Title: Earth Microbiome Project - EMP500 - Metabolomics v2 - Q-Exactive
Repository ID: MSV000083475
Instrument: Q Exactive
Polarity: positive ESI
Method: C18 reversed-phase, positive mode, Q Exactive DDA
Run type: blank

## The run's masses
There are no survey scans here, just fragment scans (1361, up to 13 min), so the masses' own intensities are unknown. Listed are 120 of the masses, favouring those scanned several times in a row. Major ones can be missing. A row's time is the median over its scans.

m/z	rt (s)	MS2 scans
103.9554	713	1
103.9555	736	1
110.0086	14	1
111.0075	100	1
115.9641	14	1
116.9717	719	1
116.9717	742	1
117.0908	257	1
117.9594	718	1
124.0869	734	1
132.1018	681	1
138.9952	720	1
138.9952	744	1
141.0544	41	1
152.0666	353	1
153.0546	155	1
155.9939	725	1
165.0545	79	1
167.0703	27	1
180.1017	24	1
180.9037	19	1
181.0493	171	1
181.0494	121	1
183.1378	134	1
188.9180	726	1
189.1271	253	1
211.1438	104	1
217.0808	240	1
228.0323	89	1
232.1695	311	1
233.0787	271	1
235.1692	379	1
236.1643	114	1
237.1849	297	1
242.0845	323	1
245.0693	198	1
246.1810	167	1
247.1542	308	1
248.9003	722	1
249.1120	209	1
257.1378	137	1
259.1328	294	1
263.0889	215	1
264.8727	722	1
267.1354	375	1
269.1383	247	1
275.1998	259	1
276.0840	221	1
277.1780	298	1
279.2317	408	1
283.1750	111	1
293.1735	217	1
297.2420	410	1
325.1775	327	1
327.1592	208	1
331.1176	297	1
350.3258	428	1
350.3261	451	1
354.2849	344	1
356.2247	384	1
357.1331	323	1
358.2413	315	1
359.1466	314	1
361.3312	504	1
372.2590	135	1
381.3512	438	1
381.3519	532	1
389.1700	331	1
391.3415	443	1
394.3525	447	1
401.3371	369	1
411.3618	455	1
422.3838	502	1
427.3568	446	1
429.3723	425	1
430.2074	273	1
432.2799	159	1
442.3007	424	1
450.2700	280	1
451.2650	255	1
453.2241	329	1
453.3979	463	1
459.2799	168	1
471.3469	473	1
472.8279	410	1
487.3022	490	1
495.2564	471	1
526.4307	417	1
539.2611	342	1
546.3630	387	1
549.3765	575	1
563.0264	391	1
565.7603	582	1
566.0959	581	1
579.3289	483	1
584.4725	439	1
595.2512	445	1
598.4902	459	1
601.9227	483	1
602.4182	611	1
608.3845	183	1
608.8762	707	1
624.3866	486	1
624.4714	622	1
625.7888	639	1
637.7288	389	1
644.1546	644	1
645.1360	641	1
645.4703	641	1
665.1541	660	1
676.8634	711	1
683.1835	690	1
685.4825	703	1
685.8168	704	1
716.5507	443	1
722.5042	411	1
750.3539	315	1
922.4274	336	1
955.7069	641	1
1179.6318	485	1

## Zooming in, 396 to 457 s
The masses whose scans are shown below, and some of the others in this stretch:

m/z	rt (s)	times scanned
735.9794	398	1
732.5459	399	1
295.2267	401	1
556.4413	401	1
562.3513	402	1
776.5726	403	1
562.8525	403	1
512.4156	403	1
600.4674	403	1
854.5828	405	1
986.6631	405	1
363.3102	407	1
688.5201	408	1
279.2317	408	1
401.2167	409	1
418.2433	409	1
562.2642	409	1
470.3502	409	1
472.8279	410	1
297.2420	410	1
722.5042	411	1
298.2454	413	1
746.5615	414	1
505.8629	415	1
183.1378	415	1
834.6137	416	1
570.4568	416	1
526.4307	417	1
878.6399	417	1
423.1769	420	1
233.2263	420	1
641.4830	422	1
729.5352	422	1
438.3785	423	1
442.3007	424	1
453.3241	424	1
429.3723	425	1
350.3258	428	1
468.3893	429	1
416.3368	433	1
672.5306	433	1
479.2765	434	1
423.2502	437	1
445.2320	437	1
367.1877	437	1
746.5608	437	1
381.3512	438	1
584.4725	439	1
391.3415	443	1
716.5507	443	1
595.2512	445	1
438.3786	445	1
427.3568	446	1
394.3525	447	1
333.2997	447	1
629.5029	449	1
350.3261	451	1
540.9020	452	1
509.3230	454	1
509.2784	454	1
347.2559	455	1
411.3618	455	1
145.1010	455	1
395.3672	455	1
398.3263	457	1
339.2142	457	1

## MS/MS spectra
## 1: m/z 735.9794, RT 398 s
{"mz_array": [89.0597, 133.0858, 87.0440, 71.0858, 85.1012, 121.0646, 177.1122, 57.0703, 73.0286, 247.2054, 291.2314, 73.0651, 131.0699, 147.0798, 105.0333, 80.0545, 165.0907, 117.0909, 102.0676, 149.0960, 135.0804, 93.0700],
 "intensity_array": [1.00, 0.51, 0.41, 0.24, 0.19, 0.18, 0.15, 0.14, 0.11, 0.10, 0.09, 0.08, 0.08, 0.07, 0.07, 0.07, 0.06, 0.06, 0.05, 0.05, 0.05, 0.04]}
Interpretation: Low-mass fragments fit 149.0960 C10H13O+, 135.0804 C9H11O+, 133.0858 C6H13O3+, 131.0699 C6H11O3+, 121.0646 C8H9O+, 117.0909 C6H13O2+, 89.0597 C4H9O2+, 87.0440 C4H7O2+, 85.1012 C6H13+, 73.0651 C4H9O+, 73.0286 C3H5O2+, 71.0858 C5H11+, 57.0703 C4H9+. No formula scored well. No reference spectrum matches.

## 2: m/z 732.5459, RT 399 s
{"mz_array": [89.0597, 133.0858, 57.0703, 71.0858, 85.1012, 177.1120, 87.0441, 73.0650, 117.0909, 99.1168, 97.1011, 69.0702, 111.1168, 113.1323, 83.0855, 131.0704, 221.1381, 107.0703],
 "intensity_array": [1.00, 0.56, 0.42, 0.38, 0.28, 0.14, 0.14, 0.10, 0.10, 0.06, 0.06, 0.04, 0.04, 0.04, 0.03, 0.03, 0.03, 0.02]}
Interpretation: Likely formula C36H74O13 ([M+NH4]+, ion C36H78NO13+).
Annotated peaks: 57.0703 = C4H9+; 69.0702 = C5H9+; 71.0858 = C5H11+; 73.0650 = C4H9O+; 85.1012 = C6H13+; 87.0441 = C4H7O2+; 89.0597 = C4H9O2+; 97.1011 = C7H13+; 99.1168 = C7H15+; 117.0909 = C6H13O2+; 133.0858 = C6H13O3+; 177.1120 = C8H17O4+
Candidates for C36H74O13 [M+NH4]+, with the chance of each: 0.46 CCCCCCCCCCCCOCCOCCOCCOCCOCCOCCOCCOCCOCCOCCOCCOCCO; 0.54 none of these

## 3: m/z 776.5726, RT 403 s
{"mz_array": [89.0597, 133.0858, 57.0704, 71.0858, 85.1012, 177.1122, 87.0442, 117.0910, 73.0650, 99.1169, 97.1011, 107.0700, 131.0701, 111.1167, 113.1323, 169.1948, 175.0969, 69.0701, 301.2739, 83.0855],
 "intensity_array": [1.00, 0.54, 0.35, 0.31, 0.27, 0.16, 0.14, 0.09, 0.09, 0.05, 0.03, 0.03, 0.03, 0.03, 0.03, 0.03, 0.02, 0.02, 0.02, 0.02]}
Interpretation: Likely formula C38H78O14 ([M+NH4]+, ion C38H82NO14+).
Annotated peaks: 57.0704 = C4H9+; 71.0858 = C5H11+; 73.0650 = C4H9O+; 85.1012 = C6H13+; 87.0442 = C4H7O2+; 89.0597 = C4H9O2+; 99.1169 = C7H15+; 117.0910 = C6H13O2+; 133.0858 = C6H13O3+; 177.1122 = C8H17O4+
Candidates for C38H78O14 [M+NH4]+, with the chance of each: 0.47 CCCCCCCCCCCCOCCOCCOCCOCCOCCOCCOCCOCCOCCOCCOCCOCCOCCO; 0.53 none of these

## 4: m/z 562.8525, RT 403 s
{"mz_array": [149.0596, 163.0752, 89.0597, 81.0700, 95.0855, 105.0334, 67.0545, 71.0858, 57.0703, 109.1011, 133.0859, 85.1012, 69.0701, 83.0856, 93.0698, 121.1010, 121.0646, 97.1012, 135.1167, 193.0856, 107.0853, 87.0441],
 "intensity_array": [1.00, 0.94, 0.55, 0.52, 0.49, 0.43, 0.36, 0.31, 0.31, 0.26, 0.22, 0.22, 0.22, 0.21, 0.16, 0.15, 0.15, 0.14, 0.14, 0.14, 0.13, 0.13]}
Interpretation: Low-mass fragments fit 135.1167 C10H15+, 133.0859 C6H13O3+, 121.1010 C9H13+, 121.0646 C8H9O+, 109.1011 C8H13+, 107.0853 C8H11+, 97.1012 C7H13+, 95.0855 C7H11+, 93.0698 C7H9+, 89.0597 C4H9O2+, 87.0441 C4H7O2+, 85.1012 C6H13+, 83.0856 C6H11+, 81.0700 C6H9+, 71.0858 C5H11+, 69.0701 C5H9+, 67.0545 C5H7+, 57.0703 C4H9+. No formula scored well. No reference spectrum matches.

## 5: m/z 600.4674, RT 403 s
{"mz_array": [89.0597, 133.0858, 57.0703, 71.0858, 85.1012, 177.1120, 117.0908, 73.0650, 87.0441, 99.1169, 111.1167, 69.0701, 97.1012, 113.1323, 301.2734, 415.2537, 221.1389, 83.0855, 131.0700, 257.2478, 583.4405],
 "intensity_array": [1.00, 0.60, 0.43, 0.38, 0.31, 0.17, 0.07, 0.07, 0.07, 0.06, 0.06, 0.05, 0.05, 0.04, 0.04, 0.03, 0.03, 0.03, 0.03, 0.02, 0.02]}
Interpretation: [M+NH4]+ of Polidocanol (C30H62O10); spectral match. CCCCCCCCCCCCOCCOCCOCCOCCOCCOCCOCCOCCOCCO The spectrum does not place double bonds or branches.
Annotated peaks: 57.0703 = C4H9+; 69.0701 = C5H9+; 71.0858 = C5H11+; 73.0650 = C4H9O+; 83.0855 = C6H11+; 85.1012 = C6H13+; 87.0441 = C4H7O2+; 89.0597 = C4H9O2+; 97.1012 = C7H13+; 99.1169 = C7H15+; 111.1167 = C8H15+; 113.1323 = C8H17+; 117.0908 = C6H13O2+; 131.0700 = C6H11O3+; 133.0858 = C6H13O3+; 177.1120 = C8H17O4+; 221.1389 = C10H21O5+; 257.2478 = C16H33O2+; 301.2734 = C18H37O3+; 415.2537 = C18H39O10+; 583.4405 = C30H63O10+ (NH3 lost)

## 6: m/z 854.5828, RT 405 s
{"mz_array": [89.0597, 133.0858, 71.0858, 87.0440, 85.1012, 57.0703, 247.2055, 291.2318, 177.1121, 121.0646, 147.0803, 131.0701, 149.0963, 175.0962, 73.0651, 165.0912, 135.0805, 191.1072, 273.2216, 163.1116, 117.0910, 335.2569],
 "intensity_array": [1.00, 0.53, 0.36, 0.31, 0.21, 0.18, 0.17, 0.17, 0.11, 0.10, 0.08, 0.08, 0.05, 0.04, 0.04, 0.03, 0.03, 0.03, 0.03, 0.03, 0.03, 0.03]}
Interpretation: [M+NH4]+ of C43H80O15; a weak lead is CCCCCCCCCc1ccc(OCCOCCOCCOCCOCCOCCOCCOCCOCCOCCOCCOCCOCCOCCO)cc1 or something close to it.
Annotated peaks: 57.0703 = C4H9+; 71.0858 = C5H11+; 85.1012 = C6H13+; 87.0440 = C4H7O2+; 89.0597 = C4H9O2+; 121.0646 = C8H9O+; 131.0701 = C6H11O3+; 133.0858 = C6H13O3+; 147.0803 = C10H11O+; 149.0963 = C10H13O+; 177.1121 = C8H17O4+; 247.2055 = C17H27O+; 291.2318 = C19H31O2+
Candidates for C43H80O15 [M+NH4]+, with the chance of each: 0.33 CCCCCCCCCc1ccc(OCCOCCOCCOCCOCCOCCOCCOCCOCCOCCOCCOCCOCCOCCO)cc1; 0.06 CCC(C)CCC(CC)c1ccc(OCCOCCOCCOCCOCCOCCOCCOCCOCCOCCOCCOCCOCCOCCO)cc1; 0.04 CCCCCCC(C)(C)c1ccc(OCCOCCOCCOCCOCCOCCOCCOCCOCCOCCOCCOCCOCCOCCO)cc1; 0.57 none of these

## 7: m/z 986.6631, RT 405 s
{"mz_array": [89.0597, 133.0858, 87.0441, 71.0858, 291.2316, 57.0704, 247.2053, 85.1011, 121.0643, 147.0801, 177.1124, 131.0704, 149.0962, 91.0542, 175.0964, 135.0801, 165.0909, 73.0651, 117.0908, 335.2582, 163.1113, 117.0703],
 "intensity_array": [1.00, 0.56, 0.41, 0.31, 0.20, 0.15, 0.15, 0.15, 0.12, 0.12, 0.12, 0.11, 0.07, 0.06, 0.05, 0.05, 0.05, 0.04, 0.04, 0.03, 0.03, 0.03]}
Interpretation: [M+NH4]+ of C49H92O18; a weak lead is CCCCCCCCCc1ccc(OCCOCCOCCOCCOCCOCCOCCOCCOCCOCCOCCOCCOCCOCCOCCOCCOCCO)cc1 or something close to it.
Annotated peaks: 57.0704 = C4H9+; 71.0858 = C5H11+; 73.0651 = C4H9O+; 85.1011 = C6H13+; 87.0441 = C4H7O2+; 89.0597 = C4H9O2+; 91.0542 = C7H7+; 121.0643 = C8H9O+; 131.0704 = C6H11O3+; 133.0858 = C6H13O3+; 135.0801 = C9H11O+; 147.0801 = C10H11O+; 149.0962 = C10H13O+; 165.0909 = C10H13O2+; 175.0964 = C8H15O4+; 177.1124 = C8H17O4+; 247.2053 = C17H27O+; 291.2316 = C19H31O2+
Candidates for C49H92O18 [M+NH4]+, with the chance of each: 0.37 CCCCCCCCCc1ccc(OCCOCCOCCOCCOCCOCCOCCOCCOCCOCCOCCOCCOCCOCCOCCOCCOCCO)cc1; 0.08 CCCCCCC(C)(C)c1ccc(OCCOCCOCCOCCOCCOCCOCCOCCOCCOCCOCCOCCOCCOCCOCCOCCOCCO)cc1; 0.07 CCCCCC(C)(CC)c1ccc(OCCOCCOCCOCCOCCOCCOCCOCCOCCOCCOCCOCCOCCOCCOCCOCCOCCO)cc1; 0.48 none of these

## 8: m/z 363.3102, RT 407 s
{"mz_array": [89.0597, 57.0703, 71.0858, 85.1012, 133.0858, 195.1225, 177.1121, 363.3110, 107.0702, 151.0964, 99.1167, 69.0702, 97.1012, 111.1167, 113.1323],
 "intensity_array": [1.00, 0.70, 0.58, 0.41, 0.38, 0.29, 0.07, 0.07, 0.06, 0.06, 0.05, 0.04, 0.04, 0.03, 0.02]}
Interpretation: Level 2: 3,6,9,12-Tetraoxatetracosan-1-ol | C20H42O5 | [M+H]+ | C(CCCCC)CCCCCCOCCOCCOCCOCCO Chain isomers are possible.
Annotated peaks: 57.0703 = C4H9+; 69.0702 = C5H9+; 71.0858 = C5H11+; 85.1012 = C6H13+; 97.1012 = C7H13+; 99.1167 = C7H15+; 107.0702 = C4H11O3+; 111.1167 = C8H15+; 113.1323 = C8H17+; 151.0964 = C6H15O4+; 195.1225 = C8H19O5+; 363.3110 = precursor

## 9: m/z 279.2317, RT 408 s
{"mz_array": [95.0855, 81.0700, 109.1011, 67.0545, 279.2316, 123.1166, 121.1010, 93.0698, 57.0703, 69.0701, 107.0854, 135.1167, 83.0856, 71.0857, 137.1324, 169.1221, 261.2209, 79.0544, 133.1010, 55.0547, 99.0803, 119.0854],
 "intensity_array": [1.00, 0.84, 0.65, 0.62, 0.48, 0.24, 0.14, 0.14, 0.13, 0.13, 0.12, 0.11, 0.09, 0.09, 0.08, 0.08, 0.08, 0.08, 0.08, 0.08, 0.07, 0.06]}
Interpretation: The ion is C18H31O2+. Likely class: Fatty Acyls.
Annotated peaks: 55.0547 = C4H7+; 57.0703 = C4H9+; 67.0545 = C5H7+; 69.0701 = C5H9+; 71.0857 = C5H11+; 79.0544 = C6H7+; 81.0700 = C6H9+; 83.0856 = C6H11+; 93.0698 = C7H9+; 95.0855 = C7H11+; 99.0803 = C6H11O+; 107.0854 = C8H11+; 109.1011 = C8H13+; 119.0854 = C9H11+; 121.1010 = C9H13+; 123.1166 = C9H15+; 133.1010 = C10H13+; 135.1167 = C10H15+; 137.1324 = C10H17+; 169.1221 = C10H17O2+; 261.2209 = C18H29O+ (H2O lost); 279.2316 = precursor

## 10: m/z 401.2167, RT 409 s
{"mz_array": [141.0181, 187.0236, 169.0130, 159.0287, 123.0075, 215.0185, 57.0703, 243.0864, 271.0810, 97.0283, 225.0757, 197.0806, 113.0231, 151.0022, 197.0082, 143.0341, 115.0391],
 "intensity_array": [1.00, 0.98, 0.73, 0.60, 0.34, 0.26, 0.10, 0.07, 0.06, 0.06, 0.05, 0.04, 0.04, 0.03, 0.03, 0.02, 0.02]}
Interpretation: Likely formula C20H32O8 ([M+H]+, ion C20H33O8+).
Annotated peaks: 57.0703 = C4H9+; 97.0283 = C5H5O2+; 113.0231 = C5H5O3+; 141.0181 = C6H5O4+; 159.0287 = C6H7O5+; 169.0130 = C7H5O5+; 187.0236 = C7H7O6+; 197.0806 = C10H13O4+; 215.0185 = C8H7O7+; 225.0757 = C11H13O5+; 243.0864 = C11H15O6+; 271.0810 = C12H15O7+

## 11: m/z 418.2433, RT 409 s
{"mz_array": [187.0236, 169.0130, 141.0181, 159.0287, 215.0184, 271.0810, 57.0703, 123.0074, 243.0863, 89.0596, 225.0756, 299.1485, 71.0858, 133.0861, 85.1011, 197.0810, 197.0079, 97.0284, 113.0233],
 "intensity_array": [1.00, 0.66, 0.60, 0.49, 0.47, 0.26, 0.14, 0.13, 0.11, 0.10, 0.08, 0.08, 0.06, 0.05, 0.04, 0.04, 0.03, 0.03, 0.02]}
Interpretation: Comes out with scan 10, and together they fit one molecule, C20H32O8, as [M+H]+ there and [M+NH4]+ here. The ion is then C20H36NO8+.
Annotated peaks: 57.0703 = C4H9+; 71.0858 = C5H11+; 89.0596 = C4H9O2+; 133.0861 = C6H13O3+; 141.0181 = C6H5O4+; 159.0287 = C6H7O5+; 169.0130 = C7H5O5+; 187.0236 = C7H7O6+; 215.0184 = C8H7O7+; 225.0756 = C11H13O5+; 243.0863 = C11H15O6+; 299.1485 = C15H23O6+

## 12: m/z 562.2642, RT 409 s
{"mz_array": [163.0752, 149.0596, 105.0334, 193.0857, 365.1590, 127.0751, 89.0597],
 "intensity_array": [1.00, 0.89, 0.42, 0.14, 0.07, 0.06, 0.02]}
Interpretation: Likely formula C29H36O10 ([M+NH4]+, ion C29H40NO10+).
Annotated peaks: 105.0334 = C7H5O+; 127.0751 = C7H11O2+; 149.0596 = C9H9O2+; 163.0752 = C10H11O2+; 193.0857 = C11H13O3+; 365.1590 = C19H25O7+

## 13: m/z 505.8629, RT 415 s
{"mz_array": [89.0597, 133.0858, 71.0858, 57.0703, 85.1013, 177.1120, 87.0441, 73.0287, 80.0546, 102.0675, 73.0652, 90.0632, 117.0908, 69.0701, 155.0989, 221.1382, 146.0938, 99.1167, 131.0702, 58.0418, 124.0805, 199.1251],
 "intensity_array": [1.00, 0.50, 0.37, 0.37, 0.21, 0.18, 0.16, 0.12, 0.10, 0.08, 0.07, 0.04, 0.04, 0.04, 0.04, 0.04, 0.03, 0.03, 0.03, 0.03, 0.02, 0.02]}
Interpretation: Low-mass fragments fit 133.0858 C6H13O3+, 89.0597 C4H9O2+, 87.0441 C4H7O2+, 85.1013 C6H13+, 73.0652 C4H9O+, 73.0287 C3H5O2+, 71.0858 C5H11+, 57.0703 C4H9+. No formula scored well. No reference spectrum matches.

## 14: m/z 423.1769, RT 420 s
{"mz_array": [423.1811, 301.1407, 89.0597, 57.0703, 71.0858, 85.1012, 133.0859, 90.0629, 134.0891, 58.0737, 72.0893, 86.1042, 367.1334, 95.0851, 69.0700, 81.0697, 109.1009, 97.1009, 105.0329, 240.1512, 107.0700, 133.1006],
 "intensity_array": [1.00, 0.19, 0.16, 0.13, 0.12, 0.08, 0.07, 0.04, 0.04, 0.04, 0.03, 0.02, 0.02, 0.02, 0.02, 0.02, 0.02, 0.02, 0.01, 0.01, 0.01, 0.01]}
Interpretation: Low-mass fragments fit 133.1006 C10H13+, 133.0859 C6H13O3+, 109.1009 C8H13+, 107.0700 C4H11O3+, 97.1009 C7H13+, 95.0851 C7H11+, 89.0597 C4H9O2+, 85.1012 C6H13+, 81.0697 C6H9+, 71.0858 C5H11+, 69.0700 C5H9+, 57.0703 C4H9+. Formula candidates: C18H32O9P+ 0.36. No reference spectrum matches.

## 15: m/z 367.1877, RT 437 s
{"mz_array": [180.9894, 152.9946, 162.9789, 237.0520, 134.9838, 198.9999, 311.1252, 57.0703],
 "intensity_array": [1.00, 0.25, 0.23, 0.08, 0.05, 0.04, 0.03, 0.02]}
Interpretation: Likely formula C16H31O7P ([M+H]+, ion C16H32O7P+).
Annotated peaks: 134.9838 = C3H4O4P+; 152.9946 = C3H6O5P+; 162.9789 = C4H4O5P+; 180.9894 = C4H6O6P+; 198.9999 = C4H8O7P+; 237.0520 = C8H14O6P+
Candidates for C16H31O7P [M+H]+, with the chance of each: 0.07 CCCCOC(=O)CC(C(=O)O)P(=O)(OCCCC)OCCCC (in silico); 0.05 CCCCOC(=O)CC(C(=O)OCCCC)P(=O)(OCC)OCC (in silico); 0.88 none of these

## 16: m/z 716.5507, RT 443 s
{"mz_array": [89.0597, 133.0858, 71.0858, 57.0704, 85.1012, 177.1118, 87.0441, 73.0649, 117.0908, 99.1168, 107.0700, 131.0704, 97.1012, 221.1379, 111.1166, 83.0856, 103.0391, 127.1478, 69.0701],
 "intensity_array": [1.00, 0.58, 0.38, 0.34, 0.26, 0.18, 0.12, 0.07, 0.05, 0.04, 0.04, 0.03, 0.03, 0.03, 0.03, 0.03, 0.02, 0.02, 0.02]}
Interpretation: [M+NH4]+ of C36H74O12; a weak lead is CCCCCCCCCCCCCCOCCOCCOCCOCCOCCOCCOCCOCCOCCOCCOCCO or something close to it.
Annotated peaks: 57.0704 = C4H9+; 71.0858 = C5H11+; 73.0649 = C4H9O+; 85.1012 = C6H13+; 87.0441 = C4H7O2+; 89.0597 = C4H9O2+; 99.1168 = C7H15+; 117.0908 = C6H13O2+; 133.0858 = C6H13O3+; 177.1118 = C8H17O4+

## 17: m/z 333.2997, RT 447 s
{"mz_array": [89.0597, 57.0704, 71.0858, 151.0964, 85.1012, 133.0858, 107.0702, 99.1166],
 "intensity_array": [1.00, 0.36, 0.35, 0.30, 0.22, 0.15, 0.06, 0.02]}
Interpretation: [M+H]+ of C19H40O4; a weak lead is 2-[2-(2-tridecoxyethoxy)ethoxy]ethanol, CCCCCCCCCCCCCOCCOCCOCCO or something close to it.
Annotated peaks: 57.0704 = C4H9+; 71.0858 = C5H11+; 85.1012 = C6H13+; 107.0702 = C4H11O3+; 151.0964 = C6H15O4+

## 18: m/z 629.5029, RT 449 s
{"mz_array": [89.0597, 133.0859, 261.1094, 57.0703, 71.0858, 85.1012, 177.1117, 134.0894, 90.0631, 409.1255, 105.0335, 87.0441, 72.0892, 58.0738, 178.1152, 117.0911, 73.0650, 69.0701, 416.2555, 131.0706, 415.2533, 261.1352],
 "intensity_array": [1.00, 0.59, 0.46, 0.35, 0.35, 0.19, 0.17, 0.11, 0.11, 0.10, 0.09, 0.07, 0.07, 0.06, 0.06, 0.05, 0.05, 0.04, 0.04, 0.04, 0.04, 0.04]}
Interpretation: Low-mass fragments fit 133.0859 C6H13O3+, 117.0911 C6H13O2+, 89.0597 C4H9O2+, 87.0441 C4H7O2+, 85.1012 C6H13+, 73.0650 C4H9O+, 71.0858 C5H11+, 57.0703 C4H9+. No formula scored well. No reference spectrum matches.

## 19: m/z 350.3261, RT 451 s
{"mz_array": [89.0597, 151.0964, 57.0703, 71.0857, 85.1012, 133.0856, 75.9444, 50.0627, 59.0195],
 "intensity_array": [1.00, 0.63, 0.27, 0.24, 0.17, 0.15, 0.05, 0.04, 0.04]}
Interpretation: Appears at about the same time as scan 17, and the two masses fit one molecule, C19H40O4, as [M+H]+ there and [M+NH4]+ here. [M+NH4]+ of C19H40O4; a weak lead is 2-[2-(2-tridecoxyethoxy)ethoxy]ethanol, CCCCCCCCCCCCCOCCOCCOCCO or something close to it.
Annotated peaks: 57.0703 = C4H9+; 71.0857 = C5H11+; 85.1012 = C6H13+; 151.0964 = C6H15O4+

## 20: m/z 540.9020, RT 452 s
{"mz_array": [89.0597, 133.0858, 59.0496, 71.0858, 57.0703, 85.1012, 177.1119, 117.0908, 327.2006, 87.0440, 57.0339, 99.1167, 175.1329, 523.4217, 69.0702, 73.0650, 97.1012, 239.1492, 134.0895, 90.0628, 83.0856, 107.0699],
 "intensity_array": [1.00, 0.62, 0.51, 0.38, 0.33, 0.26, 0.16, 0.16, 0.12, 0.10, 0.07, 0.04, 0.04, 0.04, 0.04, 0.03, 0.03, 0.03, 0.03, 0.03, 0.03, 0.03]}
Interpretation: Low-mass fragments fit 133.0858 C6H13O3+, 117.0908 C6H13O2+, 89.0597 C4H9O2+, 87.0440 C4H7O2+, 85.1012 C6H13+, 71.0858 C5H11+, 59.0496 C3H7O+, 57.0703 C4H9+, 57.0339 C3H5O+. No formula scored well. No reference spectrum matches.

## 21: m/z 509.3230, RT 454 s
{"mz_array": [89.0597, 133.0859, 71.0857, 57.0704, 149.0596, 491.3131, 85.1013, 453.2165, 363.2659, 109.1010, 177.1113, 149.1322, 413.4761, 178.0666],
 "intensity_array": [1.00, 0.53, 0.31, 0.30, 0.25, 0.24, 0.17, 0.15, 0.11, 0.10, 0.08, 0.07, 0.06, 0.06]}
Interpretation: Mass differences fit H2O to 491.3131, C6H10O4 to 363.2659. Low-mass fragments fit 149.1322 C11H17+, 133.0859 C6H13O3+, 109.1010 C8H13+, 89.0597 C4H9O2+, 85.1013 C6H13+, 71.0857 C5H11+, 57.0704 C4H9+. No formula scored well. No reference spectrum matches.

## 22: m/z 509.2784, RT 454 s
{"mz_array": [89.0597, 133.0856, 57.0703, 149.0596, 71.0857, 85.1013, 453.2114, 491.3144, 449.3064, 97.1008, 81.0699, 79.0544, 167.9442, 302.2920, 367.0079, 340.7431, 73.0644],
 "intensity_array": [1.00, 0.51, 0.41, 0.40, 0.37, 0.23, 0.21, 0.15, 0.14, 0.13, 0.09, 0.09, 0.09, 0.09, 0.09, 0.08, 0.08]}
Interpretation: Ion formula probably C29H43NaO4P+. This ion alone may not settle the call.

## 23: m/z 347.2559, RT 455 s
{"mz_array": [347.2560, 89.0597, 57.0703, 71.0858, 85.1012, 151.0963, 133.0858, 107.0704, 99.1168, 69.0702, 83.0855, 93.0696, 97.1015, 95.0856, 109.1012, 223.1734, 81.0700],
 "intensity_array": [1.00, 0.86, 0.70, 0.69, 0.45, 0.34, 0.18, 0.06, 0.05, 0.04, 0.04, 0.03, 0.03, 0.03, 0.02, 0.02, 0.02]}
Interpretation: Ion formula probably C20H36NaO3+. This ion alone may not settle the call.
Annotated peaks: 57.0703 = C4H9+; 69.0702 = C5H9+; 71.0858 = C5H11+; 83.0855 = C6H11+; 85.1012 = C6H13+; 99.1168 = C7H15+; 107.0704 = C4H11O3+; 347.2560 = precursor

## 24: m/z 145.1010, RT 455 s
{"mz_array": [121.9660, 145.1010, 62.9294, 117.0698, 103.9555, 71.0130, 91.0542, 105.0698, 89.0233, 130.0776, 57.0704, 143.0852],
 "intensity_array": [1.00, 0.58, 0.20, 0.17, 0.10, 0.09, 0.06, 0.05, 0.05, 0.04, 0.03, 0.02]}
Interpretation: The ion is C11H13+. A better scan would help confirm this. Much of the strong signal is not assigned to this ion.

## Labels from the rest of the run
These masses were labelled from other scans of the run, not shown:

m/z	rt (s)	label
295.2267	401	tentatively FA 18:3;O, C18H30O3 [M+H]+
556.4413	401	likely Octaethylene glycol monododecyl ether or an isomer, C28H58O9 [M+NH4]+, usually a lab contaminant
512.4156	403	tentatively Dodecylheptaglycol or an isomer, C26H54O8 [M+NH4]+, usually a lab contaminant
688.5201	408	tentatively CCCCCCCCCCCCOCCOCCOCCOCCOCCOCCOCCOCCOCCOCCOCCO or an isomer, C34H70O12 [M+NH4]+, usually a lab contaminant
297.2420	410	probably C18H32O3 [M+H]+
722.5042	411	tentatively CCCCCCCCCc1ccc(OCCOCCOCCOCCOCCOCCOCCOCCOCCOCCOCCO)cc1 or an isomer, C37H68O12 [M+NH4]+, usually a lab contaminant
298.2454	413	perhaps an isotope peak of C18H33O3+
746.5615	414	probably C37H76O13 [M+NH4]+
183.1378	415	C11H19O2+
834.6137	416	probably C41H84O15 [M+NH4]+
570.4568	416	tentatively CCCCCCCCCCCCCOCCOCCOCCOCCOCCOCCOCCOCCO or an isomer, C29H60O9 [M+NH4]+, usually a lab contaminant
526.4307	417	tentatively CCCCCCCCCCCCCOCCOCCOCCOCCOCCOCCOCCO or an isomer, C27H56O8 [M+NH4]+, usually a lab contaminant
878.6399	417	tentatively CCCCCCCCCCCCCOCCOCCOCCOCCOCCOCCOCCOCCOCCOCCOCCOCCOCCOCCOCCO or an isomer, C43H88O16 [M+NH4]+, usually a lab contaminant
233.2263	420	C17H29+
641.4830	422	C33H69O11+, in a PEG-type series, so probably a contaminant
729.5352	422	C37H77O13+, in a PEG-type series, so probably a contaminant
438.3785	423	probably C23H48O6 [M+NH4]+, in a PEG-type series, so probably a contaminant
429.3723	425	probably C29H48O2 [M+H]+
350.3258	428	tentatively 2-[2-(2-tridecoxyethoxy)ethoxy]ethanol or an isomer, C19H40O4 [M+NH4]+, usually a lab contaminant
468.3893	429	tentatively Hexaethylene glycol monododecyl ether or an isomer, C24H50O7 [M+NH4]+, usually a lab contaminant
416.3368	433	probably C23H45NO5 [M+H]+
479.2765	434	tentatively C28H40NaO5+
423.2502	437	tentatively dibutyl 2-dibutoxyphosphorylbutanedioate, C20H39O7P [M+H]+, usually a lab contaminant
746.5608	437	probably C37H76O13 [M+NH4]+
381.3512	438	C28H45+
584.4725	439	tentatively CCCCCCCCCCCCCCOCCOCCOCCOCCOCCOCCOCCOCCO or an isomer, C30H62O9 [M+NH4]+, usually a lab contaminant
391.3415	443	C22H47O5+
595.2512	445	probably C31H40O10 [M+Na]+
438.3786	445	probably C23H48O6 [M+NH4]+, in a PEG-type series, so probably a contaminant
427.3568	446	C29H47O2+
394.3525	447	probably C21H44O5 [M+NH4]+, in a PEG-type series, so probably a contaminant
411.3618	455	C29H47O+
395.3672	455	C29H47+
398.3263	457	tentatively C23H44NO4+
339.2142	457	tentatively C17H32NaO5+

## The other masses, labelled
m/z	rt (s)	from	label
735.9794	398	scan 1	no label
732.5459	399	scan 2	probably C36H74O13 [M+NH4]+, in a PEG-type series, so probably a contaminant
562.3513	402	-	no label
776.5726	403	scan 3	probably C38H78O14 [M+NH4]+, in a PEG-type series, so probably a contaminant
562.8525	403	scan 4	no label
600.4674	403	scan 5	putatively Polidocanol or an isomer, C30H62O10 [M+NH4]+, usually a lab contaminant
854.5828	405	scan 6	tentatively CCCCCCCCCc1ccc(OCCOCCOCCOCCOCCOCCOCCOCCOCCOCCOCCOCCOCCOCCO)cc1 or an isomer, C43H80O15 [M+NH4]+, usually a lab contaminant
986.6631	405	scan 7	tentatively CCCCCCCCCc1ccc(OCCOCCOCCOCCOCCOCCOCCOCCOCCOCCOCCOCCOCCOCCOCCOCCOCCO)cc1 or an isomer, C49H92O18 [M+NH4]+, usually a lab contaminant
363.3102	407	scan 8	putatively 3,6,9,12-Tetraoxatetracosan-1-ol or an isomer, C20H42O5 [M+H]+, usually a lab contaminant
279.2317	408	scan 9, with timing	probably [M+H-H2O]+ of the molecule that gives 297.2420 (C18H32O3)
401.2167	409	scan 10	probably C20H32O8 [M+H]+
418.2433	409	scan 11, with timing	probably [M+NH4]+ of the molecule that gives 401.2167 (C20H32O8)
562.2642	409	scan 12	probably C29H36O10 [M+NH4]+
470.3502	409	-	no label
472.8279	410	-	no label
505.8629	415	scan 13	no label
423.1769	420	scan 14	no label
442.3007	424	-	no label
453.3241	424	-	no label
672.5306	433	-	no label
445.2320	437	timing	probably [M+Na]+ of the molecule that gives 423.2502 (tentatively dibutyl 2-dibutoxyphosphorylbutanedioate), usually a lab contaminant
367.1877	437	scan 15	probably C16H31O7P [M+H]+
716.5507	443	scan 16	tentatively CCCCCCCCCCCCCCOCCOCCOCCOCCOCCOCCOCCOCCOCCOCCOCCO or an isomer, C36H74O12 [M+NH4]+, usually a lab contaminant
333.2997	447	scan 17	tentatively 2-[2-(2-tridecoxyethoxy)ethoxy]ethanol or an isomer, C19H40O4 [M+H]+, usually a lab contaminant
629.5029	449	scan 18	no label
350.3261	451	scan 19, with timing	probably [M+NH4]+ of the molecule that gives 333.2997 (tentatively 2-[2-(2-tridecoxyethoxy)ethoxy]ethanol or an isomer), usually a lab contaminant
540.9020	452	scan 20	no label
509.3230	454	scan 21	no label
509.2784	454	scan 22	tentatively C29H43NaO4P+
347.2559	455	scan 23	tentatively C20H36NaO3+
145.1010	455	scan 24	probably C11H13+ (the spectrum may be mixed)

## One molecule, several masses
- At 409 s, 2 masses probably come from one molecule, C20H32O8: 401.2167 [M+H]+ and 418.2433 [M+NH4]+.
- At 410 s, 2 masses probably come from one molecule, C18H32O3: 297.2420 [M+H]+ and 279.2317 [M+H-H2O]+.
- At 437 s, 2 masses probably come from one molecule, tentatively dibutyl 2-dibutoxyphosphorylbutanedioate (C20H39O7P), usually a lab contaminant: 423.2502 [M+H]+ and 445.2320 [M+Na]+.
- At 447 s, 2 masses probably come from one molecule, tentatively 2-[2-(2-tridecoxyethoxy)ethoxy]ethanol or an isomer (C19H40O4), usually a lab contaminant: 333.2997 [M+H]+ and 350.3261 [M+NH4]+.